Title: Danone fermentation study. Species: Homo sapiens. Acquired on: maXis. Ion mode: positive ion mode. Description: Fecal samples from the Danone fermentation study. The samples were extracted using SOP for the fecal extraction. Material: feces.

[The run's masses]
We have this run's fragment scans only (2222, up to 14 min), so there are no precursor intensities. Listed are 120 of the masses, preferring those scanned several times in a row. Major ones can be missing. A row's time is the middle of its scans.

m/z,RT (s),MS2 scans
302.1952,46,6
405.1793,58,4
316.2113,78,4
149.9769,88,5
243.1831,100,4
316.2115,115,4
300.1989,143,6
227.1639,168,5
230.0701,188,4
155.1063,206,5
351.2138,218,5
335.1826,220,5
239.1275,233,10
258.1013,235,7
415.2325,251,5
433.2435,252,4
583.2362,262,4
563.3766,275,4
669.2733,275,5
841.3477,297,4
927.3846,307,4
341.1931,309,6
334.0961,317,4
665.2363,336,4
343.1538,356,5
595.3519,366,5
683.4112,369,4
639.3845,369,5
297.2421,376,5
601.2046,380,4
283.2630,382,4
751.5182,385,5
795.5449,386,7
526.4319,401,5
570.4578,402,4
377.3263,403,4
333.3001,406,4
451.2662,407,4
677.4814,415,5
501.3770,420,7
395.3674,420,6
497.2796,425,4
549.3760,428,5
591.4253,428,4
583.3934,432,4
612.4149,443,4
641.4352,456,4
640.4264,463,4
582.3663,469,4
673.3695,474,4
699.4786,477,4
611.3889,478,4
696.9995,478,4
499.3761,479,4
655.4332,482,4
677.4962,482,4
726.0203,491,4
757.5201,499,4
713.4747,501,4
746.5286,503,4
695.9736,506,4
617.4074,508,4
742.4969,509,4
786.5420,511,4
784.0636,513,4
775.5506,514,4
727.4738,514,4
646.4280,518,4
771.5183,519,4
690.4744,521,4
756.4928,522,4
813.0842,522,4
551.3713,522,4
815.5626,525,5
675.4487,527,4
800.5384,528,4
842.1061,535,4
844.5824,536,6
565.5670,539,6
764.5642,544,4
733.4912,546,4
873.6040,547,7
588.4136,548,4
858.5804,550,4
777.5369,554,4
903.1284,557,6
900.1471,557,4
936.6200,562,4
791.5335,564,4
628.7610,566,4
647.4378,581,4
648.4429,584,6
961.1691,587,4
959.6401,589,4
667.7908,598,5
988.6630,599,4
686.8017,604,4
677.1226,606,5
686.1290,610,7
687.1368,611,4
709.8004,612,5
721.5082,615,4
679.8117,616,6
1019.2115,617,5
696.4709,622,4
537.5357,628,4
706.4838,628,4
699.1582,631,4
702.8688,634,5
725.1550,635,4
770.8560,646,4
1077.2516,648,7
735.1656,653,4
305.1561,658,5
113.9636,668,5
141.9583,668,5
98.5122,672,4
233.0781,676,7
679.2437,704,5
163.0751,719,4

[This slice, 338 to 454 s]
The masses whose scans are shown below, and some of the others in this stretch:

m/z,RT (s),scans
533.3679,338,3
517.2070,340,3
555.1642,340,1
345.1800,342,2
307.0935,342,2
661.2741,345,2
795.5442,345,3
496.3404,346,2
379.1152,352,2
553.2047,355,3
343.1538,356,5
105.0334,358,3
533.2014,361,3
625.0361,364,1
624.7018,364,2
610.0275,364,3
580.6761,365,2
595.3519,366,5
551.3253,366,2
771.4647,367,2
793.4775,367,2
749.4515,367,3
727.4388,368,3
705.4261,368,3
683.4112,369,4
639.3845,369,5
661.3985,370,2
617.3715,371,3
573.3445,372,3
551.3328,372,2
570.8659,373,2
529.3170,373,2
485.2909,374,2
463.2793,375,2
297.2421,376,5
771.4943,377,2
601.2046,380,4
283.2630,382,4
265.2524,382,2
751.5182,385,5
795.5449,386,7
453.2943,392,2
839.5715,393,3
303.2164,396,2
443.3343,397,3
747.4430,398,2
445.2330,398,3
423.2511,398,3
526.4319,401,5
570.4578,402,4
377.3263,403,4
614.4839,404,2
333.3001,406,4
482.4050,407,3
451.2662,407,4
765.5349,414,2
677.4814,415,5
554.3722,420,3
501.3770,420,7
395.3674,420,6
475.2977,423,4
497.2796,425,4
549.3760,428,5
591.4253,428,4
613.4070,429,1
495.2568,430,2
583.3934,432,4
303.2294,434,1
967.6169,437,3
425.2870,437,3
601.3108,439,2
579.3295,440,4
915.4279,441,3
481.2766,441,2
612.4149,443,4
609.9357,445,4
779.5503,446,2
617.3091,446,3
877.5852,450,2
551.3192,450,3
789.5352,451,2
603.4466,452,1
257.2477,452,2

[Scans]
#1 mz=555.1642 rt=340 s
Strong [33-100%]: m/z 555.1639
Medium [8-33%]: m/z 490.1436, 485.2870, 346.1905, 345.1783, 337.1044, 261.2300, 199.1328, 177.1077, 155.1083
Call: Ion formula probably C27H32KO10+. This ion alone may not settle the call.

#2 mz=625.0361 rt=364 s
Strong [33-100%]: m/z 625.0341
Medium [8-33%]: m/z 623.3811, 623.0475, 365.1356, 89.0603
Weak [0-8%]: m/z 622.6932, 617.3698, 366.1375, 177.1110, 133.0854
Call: Low-mass fragments fit 89.0603 C4H9O2+. Possible markers: 89.0603 (polyethylene glycol unit).

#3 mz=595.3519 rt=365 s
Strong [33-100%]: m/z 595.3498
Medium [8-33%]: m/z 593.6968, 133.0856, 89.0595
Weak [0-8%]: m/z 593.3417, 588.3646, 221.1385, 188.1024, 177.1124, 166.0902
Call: Low-mass fragments fit 89.0595 C4H9O2+. Possible markers: 89.0595 (polyethylene glycol unit).

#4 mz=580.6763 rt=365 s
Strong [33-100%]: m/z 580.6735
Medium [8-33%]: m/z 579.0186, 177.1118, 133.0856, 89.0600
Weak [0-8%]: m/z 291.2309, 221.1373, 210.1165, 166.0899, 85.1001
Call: Low-mass fragments fit 89.0600 C4H9O2+. Possible markers: 89.0600 (polyethylene glycol unit).

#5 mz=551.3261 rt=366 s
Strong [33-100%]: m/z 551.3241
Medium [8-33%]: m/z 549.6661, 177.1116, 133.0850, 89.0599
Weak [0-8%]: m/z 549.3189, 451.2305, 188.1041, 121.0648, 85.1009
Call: Low-mass fragments fit 121.0648 C8H9O+, 89.0599 C4H9O2+, 85.1009 C6H13+. Possible markers: 89.0599 (polyethylene glycol unit).

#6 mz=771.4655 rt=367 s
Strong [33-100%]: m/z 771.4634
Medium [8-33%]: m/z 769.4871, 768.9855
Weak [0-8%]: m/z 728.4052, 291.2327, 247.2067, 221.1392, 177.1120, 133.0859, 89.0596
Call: Low-mass fragments fit 133.0859 C6H13O3+, 89.0596 C4H9O2+. Possible markers: 133.0859 (polyethylene glycol unit), 89.0596 (polyethylene glycol unit).

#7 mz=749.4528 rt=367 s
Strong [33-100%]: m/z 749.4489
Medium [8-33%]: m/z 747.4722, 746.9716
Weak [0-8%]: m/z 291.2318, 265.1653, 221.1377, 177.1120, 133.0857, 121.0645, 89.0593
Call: Low-mass fragments fit 89.0593 C4H9O2+. Possible markers: 89.0593 (polyethylene glycol unit).

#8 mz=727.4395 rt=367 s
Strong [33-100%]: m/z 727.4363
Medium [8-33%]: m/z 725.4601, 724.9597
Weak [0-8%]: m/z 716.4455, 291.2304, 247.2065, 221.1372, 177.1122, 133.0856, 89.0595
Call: Low-mass fragments fit 89.0595 C4H9O2+. Possible markers: 89.0595 (polyethylene glycol unit).

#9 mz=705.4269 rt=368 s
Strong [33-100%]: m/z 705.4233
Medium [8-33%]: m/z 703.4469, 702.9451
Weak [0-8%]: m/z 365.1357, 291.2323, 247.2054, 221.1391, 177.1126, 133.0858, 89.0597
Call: Low-mass fragments fit 89.0597 C4H9O2+. Possible markers: 89.0597 (polyethylene glycol unit).

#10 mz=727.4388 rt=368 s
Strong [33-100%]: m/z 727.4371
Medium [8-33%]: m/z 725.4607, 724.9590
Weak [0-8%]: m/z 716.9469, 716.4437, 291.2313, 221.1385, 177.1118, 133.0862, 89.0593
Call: Low-mass fragments fit 133.0862 C6H13O3+, 89.0593 C4H9O2+. Possible markers: 133.0862 (polyethylene glycol unit).

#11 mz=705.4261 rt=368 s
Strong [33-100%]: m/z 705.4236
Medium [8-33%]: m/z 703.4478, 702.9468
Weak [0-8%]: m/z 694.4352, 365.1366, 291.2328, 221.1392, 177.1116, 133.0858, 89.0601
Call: Low-mass fragments fit 89.0601 C4H9O2+. Possible markers: 89.0601 (polyethylene glycol unit).

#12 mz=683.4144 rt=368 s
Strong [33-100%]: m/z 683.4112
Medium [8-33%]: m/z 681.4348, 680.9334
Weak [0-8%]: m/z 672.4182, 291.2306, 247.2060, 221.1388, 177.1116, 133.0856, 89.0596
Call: Low-mass fragments fit 89.0596 C4H9O2+. Possible markers: 89.0596 (polyethylene glycol unit).

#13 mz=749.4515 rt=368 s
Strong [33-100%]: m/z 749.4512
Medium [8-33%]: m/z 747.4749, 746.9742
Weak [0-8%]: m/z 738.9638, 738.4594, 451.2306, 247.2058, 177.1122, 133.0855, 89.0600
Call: Low-mass fragments fit 89.0600 C4H9O2+. Possible markers: 89.0600 (polyethylene glycol unit).

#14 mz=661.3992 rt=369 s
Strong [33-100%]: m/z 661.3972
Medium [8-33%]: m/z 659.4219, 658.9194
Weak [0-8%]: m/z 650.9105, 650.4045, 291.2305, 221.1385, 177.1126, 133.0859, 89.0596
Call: Ion formula probably C30H61O15+.

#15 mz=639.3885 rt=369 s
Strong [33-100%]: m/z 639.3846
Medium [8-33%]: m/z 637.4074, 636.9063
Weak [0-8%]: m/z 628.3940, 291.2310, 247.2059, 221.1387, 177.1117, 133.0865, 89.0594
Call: Low-mass fragments fit 133.0865 C6H13O3+, 89.0594 C4H9O2+. Possible markers: 133.0865 (polyethylene glycol unit), 89.0594 (polyethylene glycol unit).

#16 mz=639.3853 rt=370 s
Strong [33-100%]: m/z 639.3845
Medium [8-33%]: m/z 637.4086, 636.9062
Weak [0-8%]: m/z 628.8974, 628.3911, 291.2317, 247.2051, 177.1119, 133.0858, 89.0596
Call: Low-mass fragments fit 89.0596 C4H9O2+. Possible markers: 89.0596 (polyethylene glycol unit).

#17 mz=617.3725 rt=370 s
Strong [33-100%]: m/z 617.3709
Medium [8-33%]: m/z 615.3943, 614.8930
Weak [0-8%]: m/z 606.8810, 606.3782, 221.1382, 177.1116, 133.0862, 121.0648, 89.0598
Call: Low-mass fragments fit 133.0862 C6H13O3+, 121.0648 C8H9O+, 89.0598 C4H9O2+. Possible markers: 133.0862 (polyethylene glycol unit), 89.0598 (polyethylene glycol unit).

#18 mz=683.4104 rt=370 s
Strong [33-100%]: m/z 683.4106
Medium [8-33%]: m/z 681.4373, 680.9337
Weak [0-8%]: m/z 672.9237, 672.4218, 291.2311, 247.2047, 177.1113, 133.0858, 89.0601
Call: Low-mass fragments fit 89.0601 C4H9O2+. Possible markers: 89.0601 (polyethylene glycol unit).

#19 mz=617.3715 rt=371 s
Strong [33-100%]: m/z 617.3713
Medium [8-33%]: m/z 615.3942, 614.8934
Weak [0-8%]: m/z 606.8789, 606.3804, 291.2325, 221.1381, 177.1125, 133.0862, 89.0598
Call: Low-mass fragments fit 133.0862 C6H13O3+, 89.0598 C4H9O2+. Possible markers: 133.0862 (polyethylene glycol unit), 89.0598 (polyethylene glycol unit).

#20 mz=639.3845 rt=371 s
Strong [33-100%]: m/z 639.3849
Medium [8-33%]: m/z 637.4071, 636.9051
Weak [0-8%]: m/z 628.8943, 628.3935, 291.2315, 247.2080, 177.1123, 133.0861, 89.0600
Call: Low-mass fragments fit 133.0861 C6H13O3+, 89.0600 C4H9O2+. Possible markers: 133.0861 (polyethylene glycol unit), 89.0600 (polyethylene glycol unit).

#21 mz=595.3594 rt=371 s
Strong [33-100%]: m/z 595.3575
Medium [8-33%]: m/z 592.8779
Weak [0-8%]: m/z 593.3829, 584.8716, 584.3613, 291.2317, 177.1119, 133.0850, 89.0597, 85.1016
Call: Low-mass fragments fit 89.0597 C4H9O2+, 85.1016 C6H13+. Possible markers: 89.0597 (polyethylene glycol unit).

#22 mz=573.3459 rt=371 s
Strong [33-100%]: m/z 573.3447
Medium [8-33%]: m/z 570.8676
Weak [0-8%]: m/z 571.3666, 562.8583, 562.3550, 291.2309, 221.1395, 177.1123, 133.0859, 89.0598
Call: Low-mass fragments fit 133.0859 C6H13O3+, 89.0598 C4H9O2+. Possible markers: 133.0859 (polyethylene glycol unit), 89.0598 (polyethylene glycol unit).

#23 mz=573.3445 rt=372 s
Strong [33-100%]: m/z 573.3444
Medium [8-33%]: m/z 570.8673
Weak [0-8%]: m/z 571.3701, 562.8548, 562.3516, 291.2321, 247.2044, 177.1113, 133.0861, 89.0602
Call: Low-mass fragments fit 133.0861 C6H13O3+, 89.0602 C4H9O2+. Possible markers: 133.0861 (polyethylene glycol unit), 89.0602 (polyethylene glycol unit).

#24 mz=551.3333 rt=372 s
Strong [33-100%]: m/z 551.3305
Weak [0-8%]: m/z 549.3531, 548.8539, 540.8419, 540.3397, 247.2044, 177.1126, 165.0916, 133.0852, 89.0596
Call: Low-mass fragments fit 165.0916 C10H13O2+, 89.0596 C4H9O2+. Possible markers: 89.0596 (polyethylene glycol unit).

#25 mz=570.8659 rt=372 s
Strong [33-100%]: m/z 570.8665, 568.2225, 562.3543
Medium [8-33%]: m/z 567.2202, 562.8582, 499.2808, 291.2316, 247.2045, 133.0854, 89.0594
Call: Low-mass fragments fit 89.0594 C4H9O2+. Possible markers: 89.0594 (polyethylene glycol unit).

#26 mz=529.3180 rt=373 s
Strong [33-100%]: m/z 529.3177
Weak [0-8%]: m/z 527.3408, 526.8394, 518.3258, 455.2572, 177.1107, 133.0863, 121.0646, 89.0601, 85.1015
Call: Ion formula probably C31H45O7+. A better scan would help confirm this.

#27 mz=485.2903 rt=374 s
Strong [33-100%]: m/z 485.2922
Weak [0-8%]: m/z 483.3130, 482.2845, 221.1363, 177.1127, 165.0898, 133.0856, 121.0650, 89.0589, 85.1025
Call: Low-mass fragments fit 121.0650 C8H9O+, 89.0589 C4H9O2+. Possible markers: 89.0589 (polyethylene glycol unit).

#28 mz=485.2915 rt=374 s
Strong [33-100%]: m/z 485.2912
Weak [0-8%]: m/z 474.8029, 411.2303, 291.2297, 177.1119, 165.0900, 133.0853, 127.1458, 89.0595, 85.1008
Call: Low-mass fragments fit 89.0595 C4H9O2+, 85.1008 C6H13+. Possible markers: 89.0595 (polyethylene glycol unit).

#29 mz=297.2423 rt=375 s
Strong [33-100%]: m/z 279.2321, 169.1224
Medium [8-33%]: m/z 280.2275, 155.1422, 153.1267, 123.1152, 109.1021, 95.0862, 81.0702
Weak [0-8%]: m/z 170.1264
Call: Ion C18H33O3+, likely [M+H]+ of C18H32O3; structure open. A better scan would help confirm this. Estimated probability 0.83.
Fragment ions: 81.0702 C6H9+; 95.0862 C7H11+; 153.1267 C10H17O+ loss of C8H16O2; 155.1422 C10H19O+ loss of C8H14O2; 169.1224 C10H17O2+ loss of C8H16O; 279.2321 C18H31O2+ loss of H2O

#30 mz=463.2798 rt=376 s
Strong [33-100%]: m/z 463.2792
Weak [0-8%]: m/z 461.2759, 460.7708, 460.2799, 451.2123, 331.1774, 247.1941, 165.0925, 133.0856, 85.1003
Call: Ion formula probably C25H39N2O6+.

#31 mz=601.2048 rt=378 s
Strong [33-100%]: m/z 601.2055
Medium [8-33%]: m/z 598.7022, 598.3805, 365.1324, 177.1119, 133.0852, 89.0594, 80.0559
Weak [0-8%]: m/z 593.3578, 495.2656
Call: Ion formula probably C32H34NaO10+. A better scan would help confirm this.

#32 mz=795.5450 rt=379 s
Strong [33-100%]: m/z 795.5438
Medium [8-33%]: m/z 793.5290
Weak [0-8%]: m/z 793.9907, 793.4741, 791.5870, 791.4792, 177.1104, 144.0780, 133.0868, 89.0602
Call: Ion formula probably C39H80NaO14+. This ion alone may not settle the call.

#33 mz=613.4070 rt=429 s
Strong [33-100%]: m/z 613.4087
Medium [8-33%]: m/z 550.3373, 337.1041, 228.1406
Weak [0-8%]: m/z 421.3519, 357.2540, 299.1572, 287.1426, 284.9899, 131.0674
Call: The ion is C35H58NaO7+. This ion alone may not settle the call.

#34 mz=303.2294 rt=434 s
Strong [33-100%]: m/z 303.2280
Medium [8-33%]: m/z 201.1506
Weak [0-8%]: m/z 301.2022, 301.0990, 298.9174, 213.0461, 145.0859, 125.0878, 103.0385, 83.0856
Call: Ion formula probably C18H32NaO2+. A better scan would help confirm this.

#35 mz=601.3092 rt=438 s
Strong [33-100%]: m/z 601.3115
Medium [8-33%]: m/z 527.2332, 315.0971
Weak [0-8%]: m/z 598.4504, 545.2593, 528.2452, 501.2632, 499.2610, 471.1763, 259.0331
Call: Ion C28H51NaO10P+, likely [M+Na]+ of C28H51O10P; structure open. A better scan would help confirm this. Estimated probability 0.77.
Fragment ions: 259.0331 C8H13NaO6P+; 471.1763 C20H33NaO9P+ loss of C8H18O; 499.2610 C20H45NaO10P+ loss of C8H6; 501.2632 C25H42O8P+; 528.2452 C24H42NaO9P+•; 601.3115 C28H51NaO10P+ precursor

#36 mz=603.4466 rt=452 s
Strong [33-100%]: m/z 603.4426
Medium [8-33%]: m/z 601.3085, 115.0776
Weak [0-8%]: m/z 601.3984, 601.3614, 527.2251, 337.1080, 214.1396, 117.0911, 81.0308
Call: Low-mass fragments fit 117.0911 C6H13O2+.

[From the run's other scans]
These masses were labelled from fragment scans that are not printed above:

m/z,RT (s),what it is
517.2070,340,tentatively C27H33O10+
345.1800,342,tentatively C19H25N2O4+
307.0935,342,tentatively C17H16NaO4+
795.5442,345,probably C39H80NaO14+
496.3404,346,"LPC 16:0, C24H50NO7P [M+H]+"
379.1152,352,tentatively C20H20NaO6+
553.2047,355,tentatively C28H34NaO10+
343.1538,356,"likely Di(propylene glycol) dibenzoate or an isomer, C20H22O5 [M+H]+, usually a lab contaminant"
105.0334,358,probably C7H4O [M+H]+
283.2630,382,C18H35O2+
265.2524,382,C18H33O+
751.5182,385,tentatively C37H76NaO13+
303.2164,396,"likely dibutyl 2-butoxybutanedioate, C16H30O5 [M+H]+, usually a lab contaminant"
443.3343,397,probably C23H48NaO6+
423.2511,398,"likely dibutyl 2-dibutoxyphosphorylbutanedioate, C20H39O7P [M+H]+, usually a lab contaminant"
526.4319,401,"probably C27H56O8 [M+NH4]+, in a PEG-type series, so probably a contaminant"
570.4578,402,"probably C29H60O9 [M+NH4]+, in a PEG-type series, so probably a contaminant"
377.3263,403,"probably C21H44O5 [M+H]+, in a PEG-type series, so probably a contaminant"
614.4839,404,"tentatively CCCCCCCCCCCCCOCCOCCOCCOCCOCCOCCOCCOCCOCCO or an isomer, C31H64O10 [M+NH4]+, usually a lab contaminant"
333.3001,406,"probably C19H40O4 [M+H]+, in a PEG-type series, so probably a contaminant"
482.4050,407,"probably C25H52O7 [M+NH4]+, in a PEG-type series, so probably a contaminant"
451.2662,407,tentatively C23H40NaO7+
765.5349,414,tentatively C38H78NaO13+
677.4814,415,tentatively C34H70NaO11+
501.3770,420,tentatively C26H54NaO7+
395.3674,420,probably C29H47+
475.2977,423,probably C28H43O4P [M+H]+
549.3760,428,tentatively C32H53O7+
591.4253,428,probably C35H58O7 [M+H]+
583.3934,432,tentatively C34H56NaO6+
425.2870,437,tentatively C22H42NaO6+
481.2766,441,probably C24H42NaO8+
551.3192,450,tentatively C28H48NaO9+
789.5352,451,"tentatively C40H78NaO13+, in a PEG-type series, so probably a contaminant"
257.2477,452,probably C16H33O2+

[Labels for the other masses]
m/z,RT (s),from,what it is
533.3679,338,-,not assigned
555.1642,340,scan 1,tentatively C27H32KO10+
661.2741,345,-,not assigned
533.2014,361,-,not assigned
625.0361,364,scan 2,not assigned
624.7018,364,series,"probably an ethoxylated polymer, in a series 44.026 Da apart in neutral mass"
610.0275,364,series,"probably an ethoxylated polymer, in a series 44.026 Da apart in neutral mass"
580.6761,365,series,"probably an ethoxylated polymer, in a series 44.026 Da apart in neutral mass"
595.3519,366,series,"probably an ethoxylated polymer, in a series 44.026 Da apart in neutral mass"
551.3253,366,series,"probably an ethoxylated polymer, in a series 44.026 Da apart in neutral mass"
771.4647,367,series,"probably an ethoxylated polymer, in a series 44.026 Da apart in neutral mass"
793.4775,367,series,"probably an ethoxylated polymer, in a series 44.026 Da apart in neutral mass"
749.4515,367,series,"probably an ethoxylated polymer, in a series 44.026 Da apart in neutral mass"
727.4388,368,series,"probably an ethoxylated polymer, in a series 44.026 Da apart in neutral mass"
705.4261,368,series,"probably an ethoxylated polymer, in a series 44.026 Da apart in neutral mass"
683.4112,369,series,"probably an ethoxylated polymer, in a series 44.026 Da apart in neutral mass"
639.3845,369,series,"probably an ethoxylated polymer, in a series 44.026 Da apart in neutral mass"
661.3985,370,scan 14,"tentatively C30H61O15+, in a PEG-type series, so probably a contaminant"
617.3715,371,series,"probably an ethoxylated polymer, in a series 44.026 Da apart in neutral mass"
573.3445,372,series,"probably an ethoxylated polymer, in a series 44.026 Da apart in neutral mass"
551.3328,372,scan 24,not assigned
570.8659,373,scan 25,not assigned
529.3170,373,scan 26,"tentatively C31H45O7+, in a PEG-type series, so probably a contaminant"
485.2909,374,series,"probably an ethoxylated polymer, in a series 44.026 Da apart in neutral mass"
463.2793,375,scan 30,tentatively C25H39N2O6+
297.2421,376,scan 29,probably C18H32O3 [M+H]+
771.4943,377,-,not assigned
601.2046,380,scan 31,tentatively C32H34NaO10+
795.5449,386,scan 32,tentatively C39H80NaO14+
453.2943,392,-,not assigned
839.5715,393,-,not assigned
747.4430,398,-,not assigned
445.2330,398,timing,"probably [M+Na]+ of the molecule that gives 423.2511 (likely dibutyl 2-dibutoxyphosphorylbutanedioate), usually a lab contaminant"
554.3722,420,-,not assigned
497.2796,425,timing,probably [M+Na]+ of the molecule that gives 475.2977 (C28H43O4P)
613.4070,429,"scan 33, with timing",probably [M+Na]+ of the molecule that gives 591.4253 (C35H58O7)
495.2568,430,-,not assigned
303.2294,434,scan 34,tentatively C18H32NaO2+
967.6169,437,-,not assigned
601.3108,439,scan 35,probably C28H51O10P [M+Na]+
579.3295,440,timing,probably [M+H]+ of the molecule that gives 601.3108 (C28H51O10P)
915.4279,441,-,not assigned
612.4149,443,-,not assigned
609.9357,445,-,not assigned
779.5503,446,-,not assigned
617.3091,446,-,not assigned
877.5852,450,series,"probably an ethoxylated polymer, in a series 44.026 Da apart in neutral mass"
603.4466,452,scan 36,not assigned

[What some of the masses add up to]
- At 398 s, 2 masses probably come from one molecule, likely dibutyl 2-dibutoxyphosphorylbutanedioate (C20H39O7P), usually a lab contaminant: 423.2511 [M+H]+ and 445.2330 [M+Na]+.
- At 423 s, 2 masses probably come from one molecule, C28H43O4P: 475.2977 [M+H]+ and 497.2796 [M+Na]+.
- At 428 s, 2 masses probably come from one molecule, C35H58O7: 591.4253 [M+H]+ and 613.4070 [M+Na]+.
- At 439 s, 2 masses probably come from one molecule, C28H51O10P: 601.3108 [M+Na]+ and 579.3295 [M+H]+.